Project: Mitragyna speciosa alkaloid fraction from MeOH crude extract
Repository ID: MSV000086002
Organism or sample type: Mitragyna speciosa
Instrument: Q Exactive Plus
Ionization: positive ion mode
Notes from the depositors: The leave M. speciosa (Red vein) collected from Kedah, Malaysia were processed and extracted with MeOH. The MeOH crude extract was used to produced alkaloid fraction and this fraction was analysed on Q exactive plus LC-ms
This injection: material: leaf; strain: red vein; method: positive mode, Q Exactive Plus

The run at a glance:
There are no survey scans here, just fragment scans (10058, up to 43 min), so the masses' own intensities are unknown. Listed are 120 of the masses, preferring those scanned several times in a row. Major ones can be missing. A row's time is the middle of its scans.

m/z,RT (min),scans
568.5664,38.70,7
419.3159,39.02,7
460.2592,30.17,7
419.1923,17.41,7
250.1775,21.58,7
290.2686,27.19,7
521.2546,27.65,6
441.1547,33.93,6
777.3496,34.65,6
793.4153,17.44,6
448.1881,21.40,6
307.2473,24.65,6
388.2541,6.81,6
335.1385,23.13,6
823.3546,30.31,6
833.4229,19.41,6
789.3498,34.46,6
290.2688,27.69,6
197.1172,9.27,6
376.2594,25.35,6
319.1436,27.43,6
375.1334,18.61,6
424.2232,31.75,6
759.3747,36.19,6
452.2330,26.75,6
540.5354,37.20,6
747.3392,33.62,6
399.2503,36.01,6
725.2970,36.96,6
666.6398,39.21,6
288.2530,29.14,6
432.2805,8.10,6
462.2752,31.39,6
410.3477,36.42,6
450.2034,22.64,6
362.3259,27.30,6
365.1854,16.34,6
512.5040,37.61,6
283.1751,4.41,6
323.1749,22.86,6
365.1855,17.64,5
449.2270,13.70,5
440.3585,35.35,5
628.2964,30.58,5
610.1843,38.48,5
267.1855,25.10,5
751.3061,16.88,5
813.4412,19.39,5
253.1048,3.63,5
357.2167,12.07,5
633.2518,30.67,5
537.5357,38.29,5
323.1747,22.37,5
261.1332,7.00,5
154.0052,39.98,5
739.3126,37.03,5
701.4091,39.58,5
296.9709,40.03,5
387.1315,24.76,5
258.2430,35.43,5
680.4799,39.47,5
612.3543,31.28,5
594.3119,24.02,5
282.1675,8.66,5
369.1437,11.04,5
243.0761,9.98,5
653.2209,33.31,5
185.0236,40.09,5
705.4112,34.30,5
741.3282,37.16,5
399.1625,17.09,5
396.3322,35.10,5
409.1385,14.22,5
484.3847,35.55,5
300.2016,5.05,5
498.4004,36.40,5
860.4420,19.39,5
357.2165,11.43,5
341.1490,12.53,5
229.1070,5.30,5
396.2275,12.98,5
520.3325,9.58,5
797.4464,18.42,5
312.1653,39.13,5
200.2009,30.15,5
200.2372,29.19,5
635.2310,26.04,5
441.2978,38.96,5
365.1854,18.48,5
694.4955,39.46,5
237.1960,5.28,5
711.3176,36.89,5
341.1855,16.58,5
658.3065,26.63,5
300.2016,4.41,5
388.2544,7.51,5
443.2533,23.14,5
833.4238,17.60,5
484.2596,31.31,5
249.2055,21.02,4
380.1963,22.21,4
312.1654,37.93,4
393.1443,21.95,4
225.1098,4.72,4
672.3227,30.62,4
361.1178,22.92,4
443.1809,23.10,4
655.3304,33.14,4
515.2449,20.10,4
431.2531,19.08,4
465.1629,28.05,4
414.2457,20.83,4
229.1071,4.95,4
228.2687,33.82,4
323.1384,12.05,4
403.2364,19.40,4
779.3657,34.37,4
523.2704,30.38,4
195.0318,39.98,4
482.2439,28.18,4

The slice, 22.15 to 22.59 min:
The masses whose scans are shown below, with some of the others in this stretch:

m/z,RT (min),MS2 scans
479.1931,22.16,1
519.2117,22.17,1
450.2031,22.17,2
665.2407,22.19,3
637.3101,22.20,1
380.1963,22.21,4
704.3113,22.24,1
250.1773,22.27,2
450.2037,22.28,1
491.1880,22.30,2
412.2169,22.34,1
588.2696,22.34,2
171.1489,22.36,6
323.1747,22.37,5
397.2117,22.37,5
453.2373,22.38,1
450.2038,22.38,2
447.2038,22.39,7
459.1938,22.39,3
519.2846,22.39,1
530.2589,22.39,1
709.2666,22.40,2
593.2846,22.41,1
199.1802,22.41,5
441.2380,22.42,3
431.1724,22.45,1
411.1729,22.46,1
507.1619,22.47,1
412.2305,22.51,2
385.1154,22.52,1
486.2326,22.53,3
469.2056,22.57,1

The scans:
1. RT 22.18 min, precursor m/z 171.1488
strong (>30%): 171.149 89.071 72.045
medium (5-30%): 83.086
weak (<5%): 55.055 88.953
Ion C9H19N2O+, likely [M+H]+ of C9H18N2O; structure open. Confidence 0.89.
Structure candidates for C9H18N2O [M+H]+, most likely first: 3-Cyclohexyl-1,1-dimethylurea, CN(C)C(=O)NC1CCCCC1, p=0.14 | something else, p=0.86
Peaks: 171.149 precursor | 89.071 C3H9N2O+ (loss of C6H10) | 83.086 C6H11+ (loss of C3H8N2O) | 72.045 C3H6NO+ (loss of C6H13N) | 55.055 C4H7+ (loss of C5H12N2O)

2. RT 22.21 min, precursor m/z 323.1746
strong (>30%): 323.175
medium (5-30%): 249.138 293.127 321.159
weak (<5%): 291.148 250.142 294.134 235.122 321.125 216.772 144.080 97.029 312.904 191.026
Ion C20H23N2O2+, likely [M+H]+ of C20H22N2O2; structure open. Confidence 0.87.
Peaks: 323.175 precursor | 293.127 C18H17N2O2+ (loss of C2H6) | 291.148 C19H19N2O+ (loss of CH4O) | 249.138 C17H17N2+ (loss of C3H6O2) | 235.122 C16H15N2+ (loss of C4H8O2) | 144.080 C10H10N+ (loss of C10H13NO2) | 97.029 C5H5O2+

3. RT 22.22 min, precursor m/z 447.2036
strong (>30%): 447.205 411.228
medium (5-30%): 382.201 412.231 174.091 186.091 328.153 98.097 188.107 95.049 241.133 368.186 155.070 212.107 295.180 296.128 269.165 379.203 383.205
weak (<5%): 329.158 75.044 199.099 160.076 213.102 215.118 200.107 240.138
Best ion formula, uncertain: C24H32ClN2O4+. Confidence 0.75.
Peaks: 447.205 precursor | 411.228 C24H31N2O4+ (loss of HCl) | 382.201 C23H28NO4+ (loss of CH4ClN) | 368.186 C22H26NO4+ (loss of C2H6ClN) | 328.153 C19H22NO4+ (loss of C5H10ClN) | 296.128 C18H18NO3+ (loss of C6H14ClNO) | 240.138 C16H18NO+ | 215.118 C13H15N2O+ | 213.102 C13H13N2O+ | 212.107 C14H14NO+ | 200.107 C13H14NO+ | 199.099 C10H16ClN2+ | 188.107 C12H14NO+ | 186.091 C12H12NO+ | 174.091 C11H12NO+ | 160.076 C10H10NO+ | 155.070 C8H11O3+ | 98.097 C6H12N+ | 95.049 C6H7O+ | 75.044 C3H7O2+

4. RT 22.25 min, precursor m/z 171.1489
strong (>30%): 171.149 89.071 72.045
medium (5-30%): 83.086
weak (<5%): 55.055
Ion C9H19N2O+, likely [M+H]+ of C9H18N2O; structure open. Confidence 0.90.
Structure candidates for C9H18N2O [M+H]+, most likely first: 3-Cyclohexyl-1,1-dimethylurea, CN(C)C(=O)NC1CCCCC1, p=0.14 | something else, p=0.86
Peaks: 171.149 precursor | 89.071 C3H9N2O+ (loss of C6H10) | 83.086 C6H11+ (loss of C3H8N2O) | 72.045 C3H6NO+ (loss of C6H13N) | 55.055 C4H7+ (loss of C5H12N2O)

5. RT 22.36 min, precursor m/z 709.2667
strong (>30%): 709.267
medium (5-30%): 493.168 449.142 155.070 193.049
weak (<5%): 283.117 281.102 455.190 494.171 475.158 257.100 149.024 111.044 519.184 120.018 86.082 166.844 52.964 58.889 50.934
Candidate ion formulas, none certain: C32H46NaO16+, score 0.27. Fragments with one fitting formula: 111.044 C6H7O2+.

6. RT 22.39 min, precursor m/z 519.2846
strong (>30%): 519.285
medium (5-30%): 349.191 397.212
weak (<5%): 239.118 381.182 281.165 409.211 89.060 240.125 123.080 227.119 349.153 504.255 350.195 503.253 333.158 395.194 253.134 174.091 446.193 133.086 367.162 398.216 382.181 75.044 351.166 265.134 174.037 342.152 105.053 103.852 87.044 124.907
Fragments with one fitting formula: 89.060 C4H9O2+, 87.044 C4H7O2+, 75.044 C3H7O2+. Often a marker: 89.060 (polyethylene glycol unit); isomers are possible.

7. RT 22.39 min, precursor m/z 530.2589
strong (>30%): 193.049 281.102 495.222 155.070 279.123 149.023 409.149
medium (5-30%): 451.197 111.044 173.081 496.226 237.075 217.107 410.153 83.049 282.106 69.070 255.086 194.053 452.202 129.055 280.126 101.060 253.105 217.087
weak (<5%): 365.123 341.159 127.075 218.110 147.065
Ion C25H40NO11+, likely [M+NH4]+ of C25H36O11; structure open. Confidence 0.96.
Peaks: 495.222 C25H35O10+ (loss of H2O + NH3) | 451.197 C23H31O9+ | 341.159 C17H25O7+ (loss of C8H15NO4) | 281.102 C14H17O6+ | 279.123 C15H19O5+ | 255.086 C12H15O6+ | 237.075 C12H13O5+ | 217.107 C10H17O5+ | 217.087 C13H13O3+ | 193.049 C10H9O4+ | 173.081 C8H13O4+ | 155.070 C8H11O3+ | 149.023 C8H5O3+ | 147.065 C6H11O4+ | 129.055 C6H9O3+ | 127.075 C7H11O2+ | 111.044 C6H7O2+ | 101.060 C5H9O2+ | 83.049 C5H7O+ | 69.070 C5H9+

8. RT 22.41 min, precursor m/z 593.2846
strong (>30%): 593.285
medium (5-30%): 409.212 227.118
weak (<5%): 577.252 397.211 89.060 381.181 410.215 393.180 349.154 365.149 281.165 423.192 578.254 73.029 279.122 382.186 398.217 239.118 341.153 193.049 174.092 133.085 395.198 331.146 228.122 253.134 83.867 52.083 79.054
Fragments with one fitting formula: 89.060 C4H9O2+, 79.054 C6H7+, 73.029 C3H5O2+. Often a marker: 89.060 (polyethylene glycol unit); isomers are possible.

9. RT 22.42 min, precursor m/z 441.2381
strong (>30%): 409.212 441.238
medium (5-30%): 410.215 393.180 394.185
Candidate ion formulas, none certain: C25H33N2O5+, score 0.23. Mass differences fit CH4O to 409.212.

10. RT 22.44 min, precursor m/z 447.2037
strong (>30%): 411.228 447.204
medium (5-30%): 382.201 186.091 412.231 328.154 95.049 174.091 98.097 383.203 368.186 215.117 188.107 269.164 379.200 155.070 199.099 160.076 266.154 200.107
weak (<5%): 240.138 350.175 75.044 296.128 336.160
Best ion formula, uncertain: C24H32ClN2O4+. Confidence 0.75.
Peaks: 447.204 precursor | 411.228 C24H31N2O4+ (loss of HCl) | 382.201 C23H28NO4+ (loss of CH4ClN) | 379.200 C23H27N2O3+ | 368.186 C22H26NO4+ (loss of C2H6ClN) | 350.175 C22H24NO3+ | 336.160 C21H22NO3+ | 328.154 C19H22NO4+ (loss of C5H10ClN) | 296.128 C18H18NO3+ (loss of C6H14ClNO) | 266.154 C18H20NO+ (loss of C6H12ClNO3) | 215.117 C13H15N2O+ | 200.107 C13H14NO+ | 199.099 C10H16ClN2+ | 188.107 C12H14NO+ | 186.091 C12H12NO+ | 174.091 C11H12NO+ | 160.076 C10H10NO+ | 155.070 C8H11O3+ | 98.097 C6H12N+ | 95.049 C6H7O+ | 75.044 C3H7O2+

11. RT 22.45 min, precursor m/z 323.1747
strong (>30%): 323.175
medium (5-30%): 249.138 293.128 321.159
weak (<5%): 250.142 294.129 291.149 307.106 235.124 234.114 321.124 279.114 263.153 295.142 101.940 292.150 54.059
Ion C20H23N2O2+, likely [M+H]+ of C20H22N2O2; structure open. Confidence 0.87.
Peaks: 323.175 precursor | 293.128 C18H17N2O2+ (loss of C2H6) | 291.149 C19H19N2O+ (loss of CH4O) | 279.114 C17H15N2O2+ (loss of C3H8) | 263.153 C18H19N2+ (loss of C2H4O2) | 249.138 C17H17N2+ (loss of C3H6O2) | 235.124 C16H15N2+ (loss of C4H8O2)

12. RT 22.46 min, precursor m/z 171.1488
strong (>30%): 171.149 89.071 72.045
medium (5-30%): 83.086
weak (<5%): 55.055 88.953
Ion C9H19N2O+, likely [M+H]+ of C9H18N2O; structure open. Confidence 0.89.
Structure candidates for C9H18N2O [M+H]+, most likely first: 3-Cyclohexyl-1,1-dimethylurea, CN(C)C(=O)NC1CCCCC1, p=0.14 | something else, p=0.86
Peaks: 171.149 precursor | 89.071 C3H9N2O+ (loss of C6H10) | 83.086 C6H11+ (loss of C3H8N2O) | 72.045 C3H6NO+ (loss of C6H13N) | 55.055 C4H7+ (loss of C5H12N2O)

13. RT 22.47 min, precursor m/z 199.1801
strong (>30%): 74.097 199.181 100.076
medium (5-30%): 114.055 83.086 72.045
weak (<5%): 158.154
Ion C11H23N2O+, likely [M+H]+ of C11H22N2O; structure open. Confidence 0.94. Likely class: Organic carbonic acids and derivatives.
Structure candidates for C11H22N2O [M+H]+, most likely first: 3-cyclohexyl-1,1-diethylurea, CCN(CC)C(=O)NC1CCCCC1, p=0.20 | something else, p=0.80
Peaks: 199.181 precursor | 158.154 C9H20NO+ (loss of C2H3N) | 100.076 C5H10NO+ (loss of C6H13N) | 83.086 C6H11+ (loss of C5H12N2O) | 74.097 C4H12N+ (loss of C7H11NO) | 72.045 C3H6NO+ (loss of C8H17N)

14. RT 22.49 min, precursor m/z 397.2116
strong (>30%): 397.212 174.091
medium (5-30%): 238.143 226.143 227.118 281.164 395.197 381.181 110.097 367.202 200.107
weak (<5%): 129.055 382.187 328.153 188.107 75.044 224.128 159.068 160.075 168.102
Ion C23H29N2O4+, likely [M+H]+ of C23H28N2O4; structure open. Confidence 0.96.
Structure candidates for C23H28N2O4 [M+H]+, most likely first: Paynantheine, C=CC1CN2CCc3c([nH]c4cccc(OC)c34)C2CC1C(=COC)C(=O)OC, p=0.46 | something else, p=0.54
Peaks: 397.212 precursor | 381.181 C22H25N2O4+ (loss of CH4) | 367.202 C22H27N2O3+ (loss of CH2O) | 328.153 C19H22NO4+ (loss of C4H7N) | 281.164 C18H21N2O+ (loss of C5H8O3) | 238.143 C13H20NO3+ (loss of C10H9NO) | 227.118 C14H15N2O+ (loss of C9H14O3) | 226.143 C12H20NO3+ (loss of C11H9NO) | 224.128 C12H18NO3+ (loss of C11H11NO) | 200.107 C13H14NO+ (loss of C10H15NO3) | 188.107 C12H14NO+ | 174.091 C11H12NO+ | 168.102 C9H14NO2+ | 160.075 C10H10NO+ | 129.055 C6H9O3+ | 110.097 C7H12N+ | 75.044 C3H7O2+

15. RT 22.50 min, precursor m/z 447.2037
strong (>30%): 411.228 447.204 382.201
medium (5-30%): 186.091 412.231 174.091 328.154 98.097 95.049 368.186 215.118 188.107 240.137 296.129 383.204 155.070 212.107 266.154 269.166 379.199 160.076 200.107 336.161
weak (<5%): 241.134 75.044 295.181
Best ion formula, uncertain: C24H32ClN2O4+. Confidence 0.75.
Peaks: 447.204 precursor | 411.228 C24H31N2O4+ (loss of HCl) | 382.201 C23H28NO4+ (loss of CH4ClN) | 368.186 C22H26NO4+ (loss of C2H6ClN) | 336.161 C21H22NO3+ | 328.154 C19H22NO4+ (loss of C5H10ClN) | 296.129 C18H18NO3+ (loss of C6H14ClNO) | 295.181 C19H23N2O+ (loss of C5H9ClO3) | 266.154 C18H20NO+ (loss of C6H12ClNO3) | 215.118 C13H15N2O+ | 212.107 C14H14NO+ | 200.107 C13H14NO+ | 188.107 C12H14NO+ | 186.091 C12H12NO+ | 174.091 C11H12NO+ | 160.076 C10H10NO+ | 155.070 C8H11O3+ | 98.097 C6H12N+ | 95.049 C6H7O+ | 75.044 C3H7O2+

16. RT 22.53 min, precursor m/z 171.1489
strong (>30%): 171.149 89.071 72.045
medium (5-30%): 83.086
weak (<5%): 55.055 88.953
Ion C9H19N2O+, likely [M+H]+ of C9H18N2O; structure open. Confidence 0.89.
Structure candidates for C9H18N2O [M+H]+, most likely first: 3-Cyclohexyl-1,1-dimethylurea, CN(C)C(=O)NC1CCCCC1, p=0.14 | something else, p=0.86
Peaks: 171.149 precursor | 89.071 C3H9N2O+ (loss of C6H10) | 83.086 C6H11+ (loss of C3H8N2O) | 72.045 C3H6NO+ (loss of C6H13N) | 55.055 C4H7+ (loss of C5H12N2O)

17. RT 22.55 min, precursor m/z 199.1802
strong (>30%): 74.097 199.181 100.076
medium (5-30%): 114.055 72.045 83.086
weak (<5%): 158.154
Ion C11H23N2O+, likely [M+H]+ of C11H22N2O; structure open. Confidence 0.94. Likely class: Organic carbonic acids and derivatives.
Structure candidates for C11H22N2O [M+H]+, most likely first: 3-cyclohexyl-1,1-diethylurea, CCN(CC)C(=O)NC1CCCCC1, p=0.20 | something else, p=0.80
Peaks: 199.181 precursor | 158.154 C9H20NO+ (loss of C2H3N) | 100.076 C5H10NO+ (loss of C6H13N) | 83.086 C6H11+ (loss of C5H12N2O) | 74.097 C4H12N+ (loss of C7H11NO) | 72.045 C3H6NO+ (loss of C8H17N)

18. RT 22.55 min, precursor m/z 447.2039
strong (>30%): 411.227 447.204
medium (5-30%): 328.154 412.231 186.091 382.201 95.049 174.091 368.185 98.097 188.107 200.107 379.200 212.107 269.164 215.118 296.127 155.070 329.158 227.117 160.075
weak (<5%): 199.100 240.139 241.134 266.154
Best ion formula, uncertain: C24H32ClN2O4+. Confidence 0.75.
Peaks: 447.204 precursor | 411.227 C24H31N2O4+ (loss of HCl) | 382.201 C23H28NO4+ (loss of CH4ClN) | 379.200 C23H27N2O3+ | 368.185 C22H26NO4+ (loss of C2H6ClN) | 328.154 C19H22NO4+ (loss of C5H10ClN) | 296.127 C18H18NO3+ (loss of C6H14ClNO) | 266.154 C18H20NO+ (loss of C6H12ClNO3) | 241.134 C15H17N2O+ | 240.139 C16H18NO+ | 215.118 C13H15N2O+ | 212.107 C14H14NO+ | 200.107 C13H14NO+ | 199.100 C10H16ClN2+ | 188.107 C12H14NO+ | 186.091 C12H12NO+ | 174.091 C11H12NO+ | 160.075 C10H10NO+ | 155.070 C8H11O3+ | 98.097 C6H12N+ | 95.049 C6H7O+

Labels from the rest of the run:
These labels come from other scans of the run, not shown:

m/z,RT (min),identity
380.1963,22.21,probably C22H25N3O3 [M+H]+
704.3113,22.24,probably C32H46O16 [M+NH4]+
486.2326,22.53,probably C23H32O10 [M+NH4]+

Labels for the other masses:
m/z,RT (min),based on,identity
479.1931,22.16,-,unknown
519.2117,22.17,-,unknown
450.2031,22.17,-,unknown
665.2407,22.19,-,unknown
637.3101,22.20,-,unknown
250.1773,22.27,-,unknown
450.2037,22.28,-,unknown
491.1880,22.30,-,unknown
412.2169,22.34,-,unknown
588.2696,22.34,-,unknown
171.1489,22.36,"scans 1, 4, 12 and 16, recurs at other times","probably C9H18N2O [M+H]+ (perhaps background, or a peak's tail)"
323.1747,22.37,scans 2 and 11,probably C20H22N2O2 [M+H]+
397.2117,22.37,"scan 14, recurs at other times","probably C23H28N2O4 [M+H]+ (perhaps background, or a peak's tail)"
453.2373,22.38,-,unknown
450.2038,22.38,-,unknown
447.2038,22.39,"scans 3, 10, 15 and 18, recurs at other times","tentatively C24H32ClN2O4+ (perhaps background, or a peak's tail)"
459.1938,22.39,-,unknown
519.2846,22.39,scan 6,unknown
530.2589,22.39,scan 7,probably C25H36O11 [M+NH4]+
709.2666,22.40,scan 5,unknown
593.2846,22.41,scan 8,unknown
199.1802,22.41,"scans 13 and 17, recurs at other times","probably C11H22N2O [M+H]+ (perhaps background, or a peak's tail)"
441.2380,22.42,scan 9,unknown
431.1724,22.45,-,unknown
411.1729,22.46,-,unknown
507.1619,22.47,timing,probably [M+K]+ of the molecule that gives 486.2326 (C23H32O10)
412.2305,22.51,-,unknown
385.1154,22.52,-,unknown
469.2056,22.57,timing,probably [M+H]+ of the molecule that gives 486.2326 (C23H32O10)

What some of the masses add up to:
- At 22.53 min, 3 masses probably come from one molecule, C23H32O10: 486.2326 [M+NH4]+, 469.2056 [M+H]+ and 507.1619 [M+K]+.